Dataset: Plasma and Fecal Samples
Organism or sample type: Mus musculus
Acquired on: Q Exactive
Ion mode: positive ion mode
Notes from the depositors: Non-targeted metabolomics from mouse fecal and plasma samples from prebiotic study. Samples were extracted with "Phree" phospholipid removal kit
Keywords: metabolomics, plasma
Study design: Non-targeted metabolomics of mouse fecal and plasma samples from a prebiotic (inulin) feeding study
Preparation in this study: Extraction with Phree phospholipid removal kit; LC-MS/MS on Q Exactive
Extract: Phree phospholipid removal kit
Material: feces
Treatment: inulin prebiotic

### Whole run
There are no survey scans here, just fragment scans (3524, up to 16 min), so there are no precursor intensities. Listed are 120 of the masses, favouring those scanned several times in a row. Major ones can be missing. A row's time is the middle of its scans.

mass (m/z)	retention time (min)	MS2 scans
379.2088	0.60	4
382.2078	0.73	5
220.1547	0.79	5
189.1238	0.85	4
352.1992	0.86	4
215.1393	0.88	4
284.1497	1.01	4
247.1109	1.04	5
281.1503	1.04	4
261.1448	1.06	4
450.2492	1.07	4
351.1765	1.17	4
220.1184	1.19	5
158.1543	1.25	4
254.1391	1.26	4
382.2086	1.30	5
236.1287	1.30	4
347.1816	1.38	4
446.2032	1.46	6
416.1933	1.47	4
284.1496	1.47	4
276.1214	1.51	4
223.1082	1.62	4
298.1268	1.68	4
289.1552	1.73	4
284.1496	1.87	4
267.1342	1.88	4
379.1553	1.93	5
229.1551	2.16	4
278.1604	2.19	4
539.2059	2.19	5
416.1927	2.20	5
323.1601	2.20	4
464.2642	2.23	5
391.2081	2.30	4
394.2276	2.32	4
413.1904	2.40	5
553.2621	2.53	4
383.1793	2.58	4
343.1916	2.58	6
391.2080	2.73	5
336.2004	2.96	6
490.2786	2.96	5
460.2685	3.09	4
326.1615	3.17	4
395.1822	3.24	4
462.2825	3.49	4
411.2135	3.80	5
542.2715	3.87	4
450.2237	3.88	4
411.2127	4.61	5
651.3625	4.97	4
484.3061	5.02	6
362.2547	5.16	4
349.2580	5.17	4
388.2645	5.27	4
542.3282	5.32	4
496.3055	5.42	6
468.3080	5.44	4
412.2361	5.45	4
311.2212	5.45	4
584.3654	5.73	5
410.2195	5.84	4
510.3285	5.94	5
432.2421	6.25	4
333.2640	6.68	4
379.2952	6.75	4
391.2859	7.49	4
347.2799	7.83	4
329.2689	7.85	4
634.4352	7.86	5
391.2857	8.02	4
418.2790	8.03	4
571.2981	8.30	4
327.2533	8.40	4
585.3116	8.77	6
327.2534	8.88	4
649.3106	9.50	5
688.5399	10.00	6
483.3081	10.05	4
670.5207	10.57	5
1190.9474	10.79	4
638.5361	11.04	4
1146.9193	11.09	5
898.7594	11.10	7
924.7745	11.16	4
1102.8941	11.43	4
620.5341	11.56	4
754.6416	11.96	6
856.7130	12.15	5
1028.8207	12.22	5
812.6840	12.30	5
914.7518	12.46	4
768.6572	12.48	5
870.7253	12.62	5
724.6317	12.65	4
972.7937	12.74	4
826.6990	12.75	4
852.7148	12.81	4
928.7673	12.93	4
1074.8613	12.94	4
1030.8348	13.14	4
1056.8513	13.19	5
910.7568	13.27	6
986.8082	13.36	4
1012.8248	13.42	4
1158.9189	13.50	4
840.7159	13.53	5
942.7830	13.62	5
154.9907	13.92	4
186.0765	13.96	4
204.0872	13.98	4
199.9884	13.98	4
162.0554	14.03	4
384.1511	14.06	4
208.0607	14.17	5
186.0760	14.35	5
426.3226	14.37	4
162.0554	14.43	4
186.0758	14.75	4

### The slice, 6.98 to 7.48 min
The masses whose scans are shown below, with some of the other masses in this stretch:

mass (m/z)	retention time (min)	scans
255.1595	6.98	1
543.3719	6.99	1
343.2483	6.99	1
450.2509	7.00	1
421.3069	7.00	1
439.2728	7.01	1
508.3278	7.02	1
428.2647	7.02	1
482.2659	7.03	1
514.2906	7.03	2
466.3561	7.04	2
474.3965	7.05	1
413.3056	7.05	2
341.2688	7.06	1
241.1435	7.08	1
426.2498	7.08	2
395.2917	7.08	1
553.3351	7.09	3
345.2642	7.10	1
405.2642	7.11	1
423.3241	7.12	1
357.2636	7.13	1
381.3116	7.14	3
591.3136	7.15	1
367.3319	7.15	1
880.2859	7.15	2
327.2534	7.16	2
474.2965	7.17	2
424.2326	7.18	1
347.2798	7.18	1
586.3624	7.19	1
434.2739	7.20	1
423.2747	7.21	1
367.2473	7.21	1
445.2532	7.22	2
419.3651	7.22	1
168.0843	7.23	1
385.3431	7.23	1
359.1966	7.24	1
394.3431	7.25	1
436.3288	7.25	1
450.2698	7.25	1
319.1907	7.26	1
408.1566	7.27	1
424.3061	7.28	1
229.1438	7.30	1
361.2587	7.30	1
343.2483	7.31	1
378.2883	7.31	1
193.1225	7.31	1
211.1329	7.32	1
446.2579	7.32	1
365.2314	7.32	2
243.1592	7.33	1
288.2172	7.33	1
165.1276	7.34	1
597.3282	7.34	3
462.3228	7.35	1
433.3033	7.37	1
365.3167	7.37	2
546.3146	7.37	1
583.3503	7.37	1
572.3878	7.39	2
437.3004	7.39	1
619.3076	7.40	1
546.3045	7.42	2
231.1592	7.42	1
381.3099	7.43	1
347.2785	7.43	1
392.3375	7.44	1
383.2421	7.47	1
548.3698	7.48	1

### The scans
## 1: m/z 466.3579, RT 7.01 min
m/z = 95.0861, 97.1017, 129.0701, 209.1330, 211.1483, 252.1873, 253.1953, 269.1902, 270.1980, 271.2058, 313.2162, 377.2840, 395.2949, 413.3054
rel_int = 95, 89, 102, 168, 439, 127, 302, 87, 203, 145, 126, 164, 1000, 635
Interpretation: Fragments with one fitting formula: 129.0701 C10H9+, 97.1017 C7H13+, 95.0861 C7H11+.

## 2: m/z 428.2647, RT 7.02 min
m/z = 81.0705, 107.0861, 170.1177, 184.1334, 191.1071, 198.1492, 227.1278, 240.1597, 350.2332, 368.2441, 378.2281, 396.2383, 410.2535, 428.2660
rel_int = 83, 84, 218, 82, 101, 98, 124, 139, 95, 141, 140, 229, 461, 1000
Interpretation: The ion is C22H38NO7+. (p = 0.96).
Peaks:
  81.0705 C6H9+
  107.0861 C8H11+
  170.1177 C9H16NO2+
  184.1334 C10H18NO2+
  191.1071 C12H15O2+
  198.1492 C11H20NO2+
  227.1278 C12H19O4+
  240.1597 C13H22NO3+
  350.2332 C20H32NO4+ (C2H6O3 lost)
  368.2441 C20H34NO5+ (C2H4O2 lost)
  378.2281 C21H32NO5+
  396.2383 C21H34NO6+ (CH4O lost)
  410.2535 C22H36NO6+ (H2O lost)
  428.2660 precursor

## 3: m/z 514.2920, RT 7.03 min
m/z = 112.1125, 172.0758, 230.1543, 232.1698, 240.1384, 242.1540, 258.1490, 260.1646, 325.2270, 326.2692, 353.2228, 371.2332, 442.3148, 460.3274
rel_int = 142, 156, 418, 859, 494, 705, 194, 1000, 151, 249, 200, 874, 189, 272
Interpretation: Fragments with one fitting formula: 112.1125 C7H14N+. Formula candidates: C24H46NNaO7P+ 0.28; C28H40N3O6+ 0.23.

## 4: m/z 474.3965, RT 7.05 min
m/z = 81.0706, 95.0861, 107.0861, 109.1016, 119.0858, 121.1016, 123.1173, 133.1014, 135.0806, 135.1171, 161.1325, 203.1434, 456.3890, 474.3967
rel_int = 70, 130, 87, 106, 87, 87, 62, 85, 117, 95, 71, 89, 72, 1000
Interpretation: The ion is C30H52NO3+. (p = 1.00).
Peaks:
  81.0706 C6H9+
  95.0861 C7H11+
  107.0861 C8H11+
  109.1016 C8H13+
  119.0858 C9H11+
  121.1016 C9H13+
  123.1173 C9H15+
  133.1014 C10H13+
  135.0806 C9H11O+
  135.1171 C10H15+
  161.1325 C12H17+
  203.1434 C14H19O+
  474.3967 precursor

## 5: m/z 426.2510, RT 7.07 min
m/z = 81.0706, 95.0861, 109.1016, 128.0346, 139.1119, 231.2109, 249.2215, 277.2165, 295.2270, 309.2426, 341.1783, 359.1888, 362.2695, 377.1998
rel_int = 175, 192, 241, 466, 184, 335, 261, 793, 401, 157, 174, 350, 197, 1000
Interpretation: Tentative composition C19H40NO7S+. A better scan would help confirm this. (p = 0.79).
Peaks:
  81.0706 C6H9+
  95.0861 C7H11+
  109.1016 C8H13+
  139.1119 C9H15O+
  231.2109 C17H27+
  249.2215 C17H29O+
  277.2165 C18H29O2+
  295.2270 C18H31O3+
  341.1783 C18H29O4S+
  359.1888 C18H31O5S+
  377.1998 C18H33O6S+

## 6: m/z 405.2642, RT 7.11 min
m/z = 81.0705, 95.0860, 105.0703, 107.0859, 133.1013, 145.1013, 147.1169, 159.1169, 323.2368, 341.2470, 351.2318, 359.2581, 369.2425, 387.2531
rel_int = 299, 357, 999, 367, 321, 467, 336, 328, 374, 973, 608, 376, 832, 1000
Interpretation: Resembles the [M+H-H2O]+ spectrum of cholic acid (CC(CCC(=O)O)C1CCC2C3C(O)CC4CC(O)CCC4(C)C3CC(O)C12C, m/z 391.2843); the precursor differs by +O -H2. That gives C24H37O5+. The link is tentative.
Peaks:
  81.0705 C6H9+
  95.0860 C7H11+
  105.0703 C8H9+
  107.0859 C8H11+
  133.1013 C10H13+
  145.1013 C11H13+
  147.1169 C11H15+
  159.1169 C12H15+
  323.2368 C23H31O+
  351.2318 C24H31O2+ (3 H2O lost)
  369.2425 C24H33O3+ (2 H2O lost)
  387.2531 C24H35O4+ (H2O lost)

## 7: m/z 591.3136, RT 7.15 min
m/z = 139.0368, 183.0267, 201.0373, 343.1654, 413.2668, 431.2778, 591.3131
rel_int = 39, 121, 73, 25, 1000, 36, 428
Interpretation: Likely formula C30H48O10 ([M+Na]+, ion C30H48NaO10+). (p = 0.96). Class: Steroids and steroid derivatives.
Peaks:
  183.0267 C6H8NaO5+
  201.0373 C6H10NaO6+
  413.2668 C24H38NaO4+
  591.3131 precursor

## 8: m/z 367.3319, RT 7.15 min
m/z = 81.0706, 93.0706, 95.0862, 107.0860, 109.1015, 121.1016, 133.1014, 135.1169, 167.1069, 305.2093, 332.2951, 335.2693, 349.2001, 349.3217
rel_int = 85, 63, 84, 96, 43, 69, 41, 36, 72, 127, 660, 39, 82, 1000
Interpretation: Likely formula C22H42N2O2 ([M+H]+, ion C22H43N2O2+). (p = 0.79).
Peaks:
  81.0706 C6H9+
  93.0706 C7H9+
  95.0862 C7H11+
  107.0860 C8H11+
  109.1015 C8H13+
  121.1016 C9H13+
  133.1014 C10H13+
  167.1069 C10H15O2+
  332.2951 C22H38NO+ (H2O + NH3 lost)
  349.3217 C22H41N2O+ (H2O lost)

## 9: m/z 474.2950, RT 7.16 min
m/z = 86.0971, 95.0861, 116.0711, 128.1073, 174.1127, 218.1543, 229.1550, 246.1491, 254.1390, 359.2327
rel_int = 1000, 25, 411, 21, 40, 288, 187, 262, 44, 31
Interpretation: Likely formula C26H39N3O5 ([M+H]+, ion C26H40N3O5+). (p = 0.94). Class: Carboxylic acids and derivatives.
Peaks:
  86.0971 C5H12N+
  116.0711 C5H10NO2+
  218.1543 C14H20NO+
  229.1550 C11H21N2O3+
  246.1491 C15H20NO2+
  254.1390 C13H20NO4+

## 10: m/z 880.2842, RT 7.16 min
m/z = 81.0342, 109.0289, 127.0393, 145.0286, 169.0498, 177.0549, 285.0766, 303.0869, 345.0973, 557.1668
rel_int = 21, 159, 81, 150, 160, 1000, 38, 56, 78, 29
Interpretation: Tentatively COc1cc(C=CC(=O)OCC2OC(COC(C)=O)(OC3OC(COC(C)=O)C(O)C(OC(C)=O)C3OC(C)=O)C(OC(=O)C=Cc3ccc(O)c(OC)c3)C2O)ccc1O or a related isomer (C40H46O21, [M+NH4]+). (p = 0.53). Class: Carboxylic acids and derivatives.
Peaks:
  109.0289 C6H5O2+
  127.0393 C6H7O3+
  145.0286 C9H5O2+
  169.0498 C8H9O4+
  177.0549 C10H9O3+
  303.0869 C16H15O6+
  345.0973 C18H17O7+

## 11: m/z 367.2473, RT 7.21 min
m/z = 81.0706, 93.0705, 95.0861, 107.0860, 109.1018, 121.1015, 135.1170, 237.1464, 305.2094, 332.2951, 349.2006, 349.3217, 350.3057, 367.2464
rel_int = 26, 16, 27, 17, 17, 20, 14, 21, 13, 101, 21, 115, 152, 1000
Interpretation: Tentative composition C19H36NaO5+. Another ion of the same compound would help confirm this.

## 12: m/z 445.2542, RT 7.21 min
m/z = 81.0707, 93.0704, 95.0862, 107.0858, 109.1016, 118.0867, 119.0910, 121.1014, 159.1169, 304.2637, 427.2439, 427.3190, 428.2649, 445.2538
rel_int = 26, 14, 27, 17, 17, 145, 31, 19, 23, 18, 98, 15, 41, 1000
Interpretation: Mass differences fit H2O to 427.2439. Formula candidates: C21H37N2O8+ 0.74. The first would be C21H36N2O8 as [M+H]+. Under C21H37N2O8+: fragments: 427.2439 C21H35N2O7+, 304.2637 C20H34NO+, 159.1169 C12H15+, 121.1014 C9H13+, 118.0867 C5H12NO2+, 109.1016 C8H13+, 107.0858 C8H11+, 95.0862 C7H11+, 93.0704 C7H9+, 81.0707 C6H9+.

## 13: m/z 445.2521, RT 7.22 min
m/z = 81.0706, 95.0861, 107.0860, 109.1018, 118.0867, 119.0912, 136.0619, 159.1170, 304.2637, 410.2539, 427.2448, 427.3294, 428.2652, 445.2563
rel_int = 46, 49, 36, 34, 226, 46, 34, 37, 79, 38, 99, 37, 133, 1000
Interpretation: Fragments with one fitting formula: 159.1170 C12H15+, 118.0867 C5H12NO2+, 109.1018 C8H13+, 107.0860 C8H11+, 95.0861 C7H11+, 81.0706 C6H9+.

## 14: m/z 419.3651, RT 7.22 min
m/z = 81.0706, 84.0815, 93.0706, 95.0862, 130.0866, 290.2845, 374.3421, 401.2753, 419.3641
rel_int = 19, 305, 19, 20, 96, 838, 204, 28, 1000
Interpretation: Likely formula C26H46N2O2 ([M+H]+, ion C26H47N2O2+). (p = 0.82). Class: Carboxylic acids and derivatives.
Possible structures for C26H46N2O2 [M+H]+ (probability):
  CCCCCC=CCC=CCC=CCC=CCCCCNC(CCCCN)C(=O)O (in silico) 0.10
  CCCCCC=CCC=CCC=CCC=CCCCCNCCCCC(N)C(=O)O (in silico) 0.07
  none of these 0.83
Peaks:
  84.0815 C5H10N+
  130.0866 C6H12NO2+
  290.2845 C20H36N+
  374.3421 C25H44NO+ (CH3NO lost)
  419.3641 precursor

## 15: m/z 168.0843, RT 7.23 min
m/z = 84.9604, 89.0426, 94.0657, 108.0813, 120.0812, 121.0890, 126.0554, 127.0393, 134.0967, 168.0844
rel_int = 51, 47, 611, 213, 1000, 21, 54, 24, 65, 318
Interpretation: Tentative composition C9H14NS+. (p = 0.89).
Possible structures (probability):
  3-(3-methylsulfanylpropyl)pyridine, CSCCCc1cccnc1 as [M+H]+ 0.14
  [1-(3-methylsulfanylpropyl)pyrrol-2-yl]methanol, CSCCCn1cccc1CO as [M+H-H2O]+ 0.06
  none of these 0.80
Peaks:
  89.0426 C4H9S+ (C5H5N lost)
  94.0657 C6H8N+ (C3H6S lost)
  108.0813 C7H10N+ (C2H4S lost)
  120.0812 C8H10N+ (CH4S lost)
  134.0967 C9H12N+ (H2S lost)
  168.0844 precursor

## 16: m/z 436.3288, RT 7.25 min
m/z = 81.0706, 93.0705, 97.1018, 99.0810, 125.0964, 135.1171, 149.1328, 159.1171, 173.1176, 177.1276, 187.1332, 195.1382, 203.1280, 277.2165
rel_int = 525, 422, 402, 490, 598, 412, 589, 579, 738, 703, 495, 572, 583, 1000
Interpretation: Likely formula C22H42O7 ([M+NH4]+, ion C22H46NO7+). (p = 0.85).
Peaks:
  81.0706 C6H9+
  93.0705 C7H9+
  97.1018 C7H13+
  99.0810 C6H11O+
  125.0964 C8H13O+
  135.1171 C10H15+
  149.1328 C11H17+
  159.1171 C12H15+
  173.1176 C9H17O3+
  177.1276 C12H17O+
  187.1332 C10H19O3+
  195.1382 C12H19O2+
  203.1280 C10H19O4+

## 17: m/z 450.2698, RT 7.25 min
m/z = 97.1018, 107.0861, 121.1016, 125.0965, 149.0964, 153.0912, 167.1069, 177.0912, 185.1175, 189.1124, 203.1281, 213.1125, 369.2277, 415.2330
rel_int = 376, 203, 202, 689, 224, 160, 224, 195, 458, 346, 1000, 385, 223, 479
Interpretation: Tentative composition C21H40NO9+. This spectrum alone may not be enough to confirm it. (p = 0.53).
Peaks:
  97.1018 C7H13+
  107.0861 C8H11+
  121.1016 C9H13+
  125.0965 C8H13O+
  149.0964 C10H13O+
  153.0912 C9H13O2+
  167.1069 C10H15O2+
  177.0912 C11H13O2+
  185.1175 C10H17O3+
  189.1124 C9H17O4+
  203.1281 C10H19O4+
  213.1125 C11H17O4+
  369.2277 C20H33O6+
  415.2330 C21H35O8+ (H2O + NH3 lost)

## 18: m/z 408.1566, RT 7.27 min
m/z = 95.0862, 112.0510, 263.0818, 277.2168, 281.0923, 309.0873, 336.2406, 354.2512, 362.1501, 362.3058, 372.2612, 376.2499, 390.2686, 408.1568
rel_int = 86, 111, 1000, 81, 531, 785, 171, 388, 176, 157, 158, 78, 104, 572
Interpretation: Mass differences fit CH2O2 to 362.1501. Fragments with one fitting formula: 95.0862 C7H11+. Formula candidates: C22H22N3O5+ 0.48.

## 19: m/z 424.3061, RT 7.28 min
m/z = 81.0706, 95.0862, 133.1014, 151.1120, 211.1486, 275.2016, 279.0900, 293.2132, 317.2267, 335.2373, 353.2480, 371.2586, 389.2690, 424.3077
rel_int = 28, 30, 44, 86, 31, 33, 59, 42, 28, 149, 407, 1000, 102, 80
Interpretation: [M+NH4]+ of C24H38O5; probably 3-Dehydrocholic acid, CC(CCC(=O)O)C1CCC2C3C(O)CC4CC(=O)CCC4(C)C3CC(O)C12C or a near isomer. (p = 0.81). Class: Steroids and steroid derivatives.
Possible structures for C24H38O5 [M+NH4]+ (probability):
  3-Dehydrocholic acid, CC(CCC(=O)O)C1CCC2C3C(O)CC4CC(=O)CCC4(C)C3CC(O)C12C 0.42
  6alpha,7alpha-Dihydroxy-3-oxo-5beta-cholan-24-oic Acid, CC(CCC(=O)O)C1CCC2C3C(O)C(O)C4CC(=O)CCC4(C)C3CCC12C 0.06
  6beta,12alpha-Dihydroxy-3-oxo-5beta-cholan-24-oic Acid, CC(CCC(=O)O)C1CCC2C3CC(O)C4CC(=O)CCC4(C)C3CC(O)C12C 0.05
  CC(CCC(=O)O)C1CCC2C3CCC4CC(O)CC(=O)C4(C)C3CC(O)C12C 0.05
  none of these 0.42
Peaks:
  133.1014 C10H13+
  151.1120 C10H15O+
  293.2132 C18H29O3+
  335.2373 C24H31O+
  353.2480 C24H33O2+
  371.2586 C24H35O3+ (2 H2O + NH3 lost)
  389.2690 C24H37O4+ (H2O + NH3 lost)
  424.3077 precursor

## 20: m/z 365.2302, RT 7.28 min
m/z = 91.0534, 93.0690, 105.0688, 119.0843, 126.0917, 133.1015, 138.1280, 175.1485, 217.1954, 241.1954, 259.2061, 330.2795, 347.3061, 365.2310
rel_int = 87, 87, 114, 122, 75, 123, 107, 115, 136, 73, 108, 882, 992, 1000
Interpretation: Tentative composition C19H34NaO5+. Another ion of the same compound would help confirm this. Some main peaks are unassigned, so the spectrum may be mixed.

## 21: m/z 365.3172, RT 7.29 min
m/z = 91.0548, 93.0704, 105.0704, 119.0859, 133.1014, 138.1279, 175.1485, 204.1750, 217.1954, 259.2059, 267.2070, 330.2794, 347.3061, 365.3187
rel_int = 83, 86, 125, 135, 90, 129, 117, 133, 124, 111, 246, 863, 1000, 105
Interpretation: A weak lead: FA 18:3;O amide of putrescine, C22H40N2O2, [M+H]+. (p = 0.69).
Peaks:
  91.0548 C7H7+
  93.0704 C7H9+
  105.0704 C8H9+
  119.0859 C9H11+
  133.1014 C10H13+
  138.1279 C9H16N+
  175.1485 C13H19+
  204.1750 C14H22N+
  217.1954 C16H25+
  267.2070 C15H27N2O2+ (C7H14 lost)
  330.2794 C22H36NO+ (H2O + NH3 lost)
  347.3061 C22H39N2O+ (H2O lost)
  365.3187 precursor

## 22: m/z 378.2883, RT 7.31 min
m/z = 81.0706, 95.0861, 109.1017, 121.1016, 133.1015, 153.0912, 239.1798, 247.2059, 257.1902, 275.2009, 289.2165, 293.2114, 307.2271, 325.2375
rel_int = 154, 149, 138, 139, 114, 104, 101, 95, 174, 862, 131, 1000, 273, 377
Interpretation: Fragments with one fitting formula: 133.1015 C10H13+, 121.1016 C9H13+, 109.1017 C8H13+, 95.0861 C7H11+, 81.0706 C6H9+.

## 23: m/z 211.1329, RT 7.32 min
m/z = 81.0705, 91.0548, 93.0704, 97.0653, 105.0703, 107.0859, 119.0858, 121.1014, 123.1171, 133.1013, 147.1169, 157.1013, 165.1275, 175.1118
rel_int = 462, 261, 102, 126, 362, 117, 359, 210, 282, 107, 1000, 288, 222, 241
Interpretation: A weak lead: FA 12:2;O2, C12H20O4, [M+H-H2O]+. (p = 0.50).
Peaks:
  81.0705 C6H9+
  91.0548 C7H7+
  93.0704 C7H9+
  97.0653 C6H9O+
  105.0703 C8H9+
  107.0859 C8H11+
  119.0858 C9H11+ (C3H8O3 lost)
  121.1014 C9H13+ (C3H6O3 lost)
  123.1171 C9H15+ (C3H4O3 lost)
  133.1013 C10H13+ (C2H6O3 lost)
  147.1169 C11H15+ (CH2O2 + H2O lost)
  157.1013 C12H13+ (3 H2O lost)
  165.1275 C11H17O+ (CH2O2 lost)
  175.1118 C12H15O+ (2 H2O lost)

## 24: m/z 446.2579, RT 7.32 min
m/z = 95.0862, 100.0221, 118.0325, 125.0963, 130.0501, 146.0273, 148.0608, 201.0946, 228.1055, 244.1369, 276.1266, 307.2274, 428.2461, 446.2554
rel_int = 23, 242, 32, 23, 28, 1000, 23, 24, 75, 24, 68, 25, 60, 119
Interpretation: Formula candidates: C22H40NO6S+ 0.89. The first would be C22H39NO6S as [M+H]+. Under C22H40NO6S+: fragments: 428.2461 C22H38NO5S+, 276.1266 C12H22NO4S+, 228.1055 C11H18NO2S+, 146.0273 C5H8NO2S+, 100.0221 C4H6NS+.

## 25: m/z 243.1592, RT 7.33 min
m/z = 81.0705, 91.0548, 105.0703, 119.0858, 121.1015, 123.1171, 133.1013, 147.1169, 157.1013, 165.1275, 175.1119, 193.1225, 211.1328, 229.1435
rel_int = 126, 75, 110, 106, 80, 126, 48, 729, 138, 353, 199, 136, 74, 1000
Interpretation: The ion is C13H23O4+. (p = 1.00).
Peaks:
  81.0705 C6H9+
  91.0548 C7H7+
  105.0703 C8H9+
  119.0858 C9H11+
  121.1015 C9H13+
  123.1171 C9H15+
  133.1013 C10H13+
  147.1169 C11H15+
  157.1013 C12H13+
  165.1275 C11H17O+ (C2H6O3 lost)
  175.1119 C12H15O+
  193.1225 C12H17O2+
  211.1328 C12H19O3+ (CH4O lost)
  229.1435 C12H21O4+ (CH2 lost)

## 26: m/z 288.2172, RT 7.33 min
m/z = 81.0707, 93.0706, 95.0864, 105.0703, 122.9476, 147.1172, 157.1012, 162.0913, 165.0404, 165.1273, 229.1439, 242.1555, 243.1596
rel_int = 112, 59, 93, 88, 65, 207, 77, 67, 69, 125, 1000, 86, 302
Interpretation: Tentative composition C15H30NO4+. (p = 0.84).
Peaks:
  81.0707 C6H9+
  93.0706 C7H9+
  95.0864 C7H11+
  105.0703 C8H9+
  147.1172 C11H15+
  157.1012 C12H13+
  229.1439 C12H21O4+ (C3H9N lost)
  243.1596 C13H23O4+ (C2H7N lost)

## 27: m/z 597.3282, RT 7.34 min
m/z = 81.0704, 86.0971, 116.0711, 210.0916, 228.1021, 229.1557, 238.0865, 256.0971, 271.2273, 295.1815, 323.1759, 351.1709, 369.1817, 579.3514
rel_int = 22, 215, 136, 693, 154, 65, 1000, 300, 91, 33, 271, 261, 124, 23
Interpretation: Fragments with one fitting formula: 116.0711 C5H10NO2+, 86.0971 C5H12N+. Often a marker: 86.0971 (leucine or isoleucine immonium); isomers are possible.

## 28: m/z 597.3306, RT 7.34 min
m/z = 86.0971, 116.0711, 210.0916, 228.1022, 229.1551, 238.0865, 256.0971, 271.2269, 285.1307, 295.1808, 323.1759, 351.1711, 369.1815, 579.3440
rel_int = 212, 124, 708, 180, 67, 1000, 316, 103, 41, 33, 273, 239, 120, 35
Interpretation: Fragments with one fitting formula: 116.0711 C5H10NO2+, 86.0971 C5H12N+. Often a marker: 86.0971 (leucine or isoleucine immonium); isomers are possible.

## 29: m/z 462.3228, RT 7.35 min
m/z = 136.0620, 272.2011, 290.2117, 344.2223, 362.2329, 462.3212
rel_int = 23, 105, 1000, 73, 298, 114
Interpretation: Tentative composition C27H44NO5+. (p = 0.86). Class: Steroids and steroid derivatives. A better scan would help confirm this.
Peaks:
  272.2011 C18H26NO+
  290.2117 C18H28NO2+
  344.2223 C21H30NO3+
  362.2329 C21H32NO4+
  462.3212 precursor

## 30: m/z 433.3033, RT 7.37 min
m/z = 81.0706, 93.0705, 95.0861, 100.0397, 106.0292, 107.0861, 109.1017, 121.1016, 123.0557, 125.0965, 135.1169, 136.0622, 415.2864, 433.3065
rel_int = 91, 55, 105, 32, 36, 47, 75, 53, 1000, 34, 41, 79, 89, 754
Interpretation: Tentative composition C23H42N2NaO4+. Another ion of the same compound would help confirm this. (p = 0.87).
Peaks:
  81.0706 C6H9+
  93.0705 C7H9+
  95.0861 C7H11+
  107.0861 C8H11+
  109.1017 C8H13+
  121.1016 C9H13+
  123.0557 C6H7N2O+
  135.1169 C10H15+
  433.3065 precursor

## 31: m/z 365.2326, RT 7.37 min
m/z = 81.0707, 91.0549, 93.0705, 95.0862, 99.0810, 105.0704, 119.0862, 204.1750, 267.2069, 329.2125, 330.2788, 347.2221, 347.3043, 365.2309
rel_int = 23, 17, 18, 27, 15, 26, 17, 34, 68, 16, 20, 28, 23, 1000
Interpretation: Mass differences fit H2O to 347.2221, 2 H2O to 329.2125. Fragments with one fitting formula: 119.0862 C9H11+, 105.0704 C8H9+, 99.0810 C6H11O+, 95.0862 C7H11+, 93.0705 C7H9+, 91.0549 C7H7+, 81.0707 C6H9+. Often a marker: 91.0549 (benzyl or tropylium); isomers are possible.

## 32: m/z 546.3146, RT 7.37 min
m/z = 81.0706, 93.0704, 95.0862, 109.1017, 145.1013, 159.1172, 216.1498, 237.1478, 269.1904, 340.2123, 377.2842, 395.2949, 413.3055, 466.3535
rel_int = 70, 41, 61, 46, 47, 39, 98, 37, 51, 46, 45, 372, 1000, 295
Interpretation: Tentative composition C24H44N5O9+. This spectrum alone may not be enough to confirm it.

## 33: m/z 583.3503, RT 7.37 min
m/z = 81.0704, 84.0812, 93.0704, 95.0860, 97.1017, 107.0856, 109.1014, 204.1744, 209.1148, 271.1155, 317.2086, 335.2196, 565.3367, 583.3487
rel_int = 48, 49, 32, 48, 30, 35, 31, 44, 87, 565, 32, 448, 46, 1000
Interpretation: Fragments with one fitting formula: 109.1014 C8H13+, 107.0856 C8H11+, 97.1017 C7H13+, 95.0860 C7H11+, 93.0704 C7H9+, 84.0812 C5H10N+, 81.0704 C6H9+.

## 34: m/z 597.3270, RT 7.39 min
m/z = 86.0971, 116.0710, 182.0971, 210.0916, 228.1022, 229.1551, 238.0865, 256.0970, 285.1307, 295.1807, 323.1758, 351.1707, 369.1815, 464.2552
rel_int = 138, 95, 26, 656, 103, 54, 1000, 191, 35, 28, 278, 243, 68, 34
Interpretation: Fragments with one fitting formula: 116.0710 C5H10NO2+, 86.0971 C5H12N+.

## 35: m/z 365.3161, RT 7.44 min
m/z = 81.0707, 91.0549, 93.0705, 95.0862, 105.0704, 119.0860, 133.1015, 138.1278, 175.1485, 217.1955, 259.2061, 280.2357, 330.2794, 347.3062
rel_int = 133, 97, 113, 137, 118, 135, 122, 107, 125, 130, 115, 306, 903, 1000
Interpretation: The ion is C22H41N2O2+. (p = 0.98).
Peaks:
  81.0707 C6H9+
  91.0549 C7H7+
  93.0705 C7H9+
  95.0862 C7H11+
  105.0704 C8H9+
  119.0860 C9H11+
  133.1015 C10H13+
  138.1278 C9H16N+
  175.1485 C13H19+
  217.1955 C16H25+
  330.2794 C22H36NO+ (H2O + NH3 lost)
  347.3062 C22H39N2O+ (H2O lost)

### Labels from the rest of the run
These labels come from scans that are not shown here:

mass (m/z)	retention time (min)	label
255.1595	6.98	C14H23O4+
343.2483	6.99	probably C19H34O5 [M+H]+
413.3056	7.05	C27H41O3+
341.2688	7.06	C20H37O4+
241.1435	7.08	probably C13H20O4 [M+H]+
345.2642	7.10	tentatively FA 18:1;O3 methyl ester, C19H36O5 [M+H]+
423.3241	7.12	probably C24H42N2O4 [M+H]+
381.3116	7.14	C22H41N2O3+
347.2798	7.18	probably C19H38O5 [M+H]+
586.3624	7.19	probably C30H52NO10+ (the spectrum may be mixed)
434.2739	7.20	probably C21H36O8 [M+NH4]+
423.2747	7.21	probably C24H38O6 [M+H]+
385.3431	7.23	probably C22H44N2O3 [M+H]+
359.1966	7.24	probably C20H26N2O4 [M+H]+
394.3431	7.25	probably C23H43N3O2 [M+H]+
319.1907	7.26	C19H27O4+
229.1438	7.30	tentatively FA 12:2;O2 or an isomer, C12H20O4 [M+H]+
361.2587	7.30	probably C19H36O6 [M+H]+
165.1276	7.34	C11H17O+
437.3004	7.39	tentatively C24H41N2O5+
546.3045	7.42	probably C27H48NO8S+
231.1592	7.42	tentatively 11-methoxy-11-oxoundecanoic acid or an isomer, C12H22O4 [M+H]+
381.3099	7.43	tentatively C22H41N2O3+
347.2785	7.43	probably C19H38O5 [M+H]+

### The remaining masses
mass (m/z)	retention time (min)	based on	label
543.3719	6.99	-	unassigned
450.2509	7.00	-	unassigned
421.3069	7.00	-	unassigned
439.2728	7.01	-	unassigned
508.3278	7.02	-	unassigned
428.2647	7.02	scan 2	C22H38NO7+
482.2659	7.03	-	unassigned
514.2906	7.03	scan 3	unassigned
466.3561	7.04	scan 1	unassigned
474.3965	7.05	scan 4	C30H52NO3+
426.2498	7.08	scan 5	tentatively C19H40NO7S+
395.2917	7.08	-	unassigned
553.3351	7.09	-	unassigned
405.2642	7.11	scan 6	C24H37O5+
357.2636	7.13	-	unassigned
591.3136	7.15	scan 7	probably C30H48O10 [M+Na]+
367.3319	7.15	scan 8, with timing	probably [M+H-H2O]+ of the molecule that gives 385.3431 (C22H44N2O3)
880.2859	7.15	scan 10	tentatively COc1cc(C=CC(=O)OCC2OC(COC(C)=O)(OC3OC(COC(C)=O)C(O)C(OC(C)=O)C3OC(C)=O)C(OC(=O)C=Cc3ccc(O)c(OC)c3)C2O)ccc1O or an isomer, C40H46O21 [M+NH4]+
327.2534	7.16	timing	probably [M+H-H2O]+ of the molecule that gives 345.2642 (tentatively FA 18:1;O3 methyl ester)
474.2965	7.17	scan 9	probably C26H39N3O5 [M+H]+
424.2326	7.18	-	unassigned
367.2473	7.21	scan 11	tentatively C19H36NaO5+
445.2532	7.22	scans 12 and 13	unassigned
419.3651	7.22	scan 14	probably C26H46N2O2 [M+H]+
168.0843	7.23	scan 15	tentatively C9H14NS+
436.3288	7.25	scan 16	probably C22H42O7 [M+NH4]+
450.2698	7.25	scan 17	tentatively C21H40NO9+
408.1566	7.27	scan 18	unassigned
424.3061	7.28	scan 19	likely 3-Dehydrocholic acid or an isomer, C24H38O5 [M+NH4]+
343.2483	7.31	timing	probably [M+H-H2O]+ of the molecule that gives 361.2587 (C19H36O6)
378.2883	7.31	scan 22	unassigned
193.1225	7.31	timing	probably [M+H-2H2O]+ of the molecule that gives 229.1438 (tentatively FA 12:2;O2 or an isomer)
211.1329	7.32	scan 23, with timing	probably [M+H-H2O]+ of the molecule that gives 229.1438 (tentatively FA 12:2;O2 or an isomer)
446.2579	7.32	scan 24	unassigned
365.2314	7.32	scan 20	tentatively C19H34NaO5+ (the spectrum may be mixed)
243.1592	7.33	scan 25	C13H23O4+
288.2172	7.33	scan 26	tentatively C15H30NO4+
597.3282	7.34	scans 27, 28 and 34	unassigned
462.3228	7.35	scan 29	tentatively C27H44NO5+
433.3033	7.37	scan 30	tentatively C23H42N2NaO4+
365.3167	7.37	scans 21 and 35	tentatively FA 18:3;O amide of putrescine, C22H40N2O2 [M+H]+
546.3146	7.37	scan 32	tentatively C24H44N5O9+
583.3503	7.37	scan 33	unassigned
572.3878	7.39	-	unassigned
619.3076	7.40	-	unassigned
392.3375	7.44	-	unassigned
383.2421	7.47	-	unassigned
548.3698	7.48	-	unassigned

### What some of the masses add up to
- At 7.10 min, 2 masses probably come from one molecule, tentatively FA 18:1;O3 methyl ester (C19H36O5): 345.2642 [M+H]+ and 327.2534 [M+H-H2O]+.
- At 7.23 min, 2 masses probably come from one molecule, C22H44N2O3: 385.3431 [M+H]+ and 367.3319 [M+H-H2O]+.
- At 7.30 min, 3 masses probably come from one molecule, tentatively FA 12:2;O2 or an isomer (C12H20O4): 229.1438 [M+H]+, 211.1329 [M+H-H2O]+ and 193.1225 [M+H-2H2O]+.
- At 7.30 min, 2 masses probably come from one molecule, C19H36O6: 361.2587 [M+H]+ and 343.2483 [M+H-H2O]+.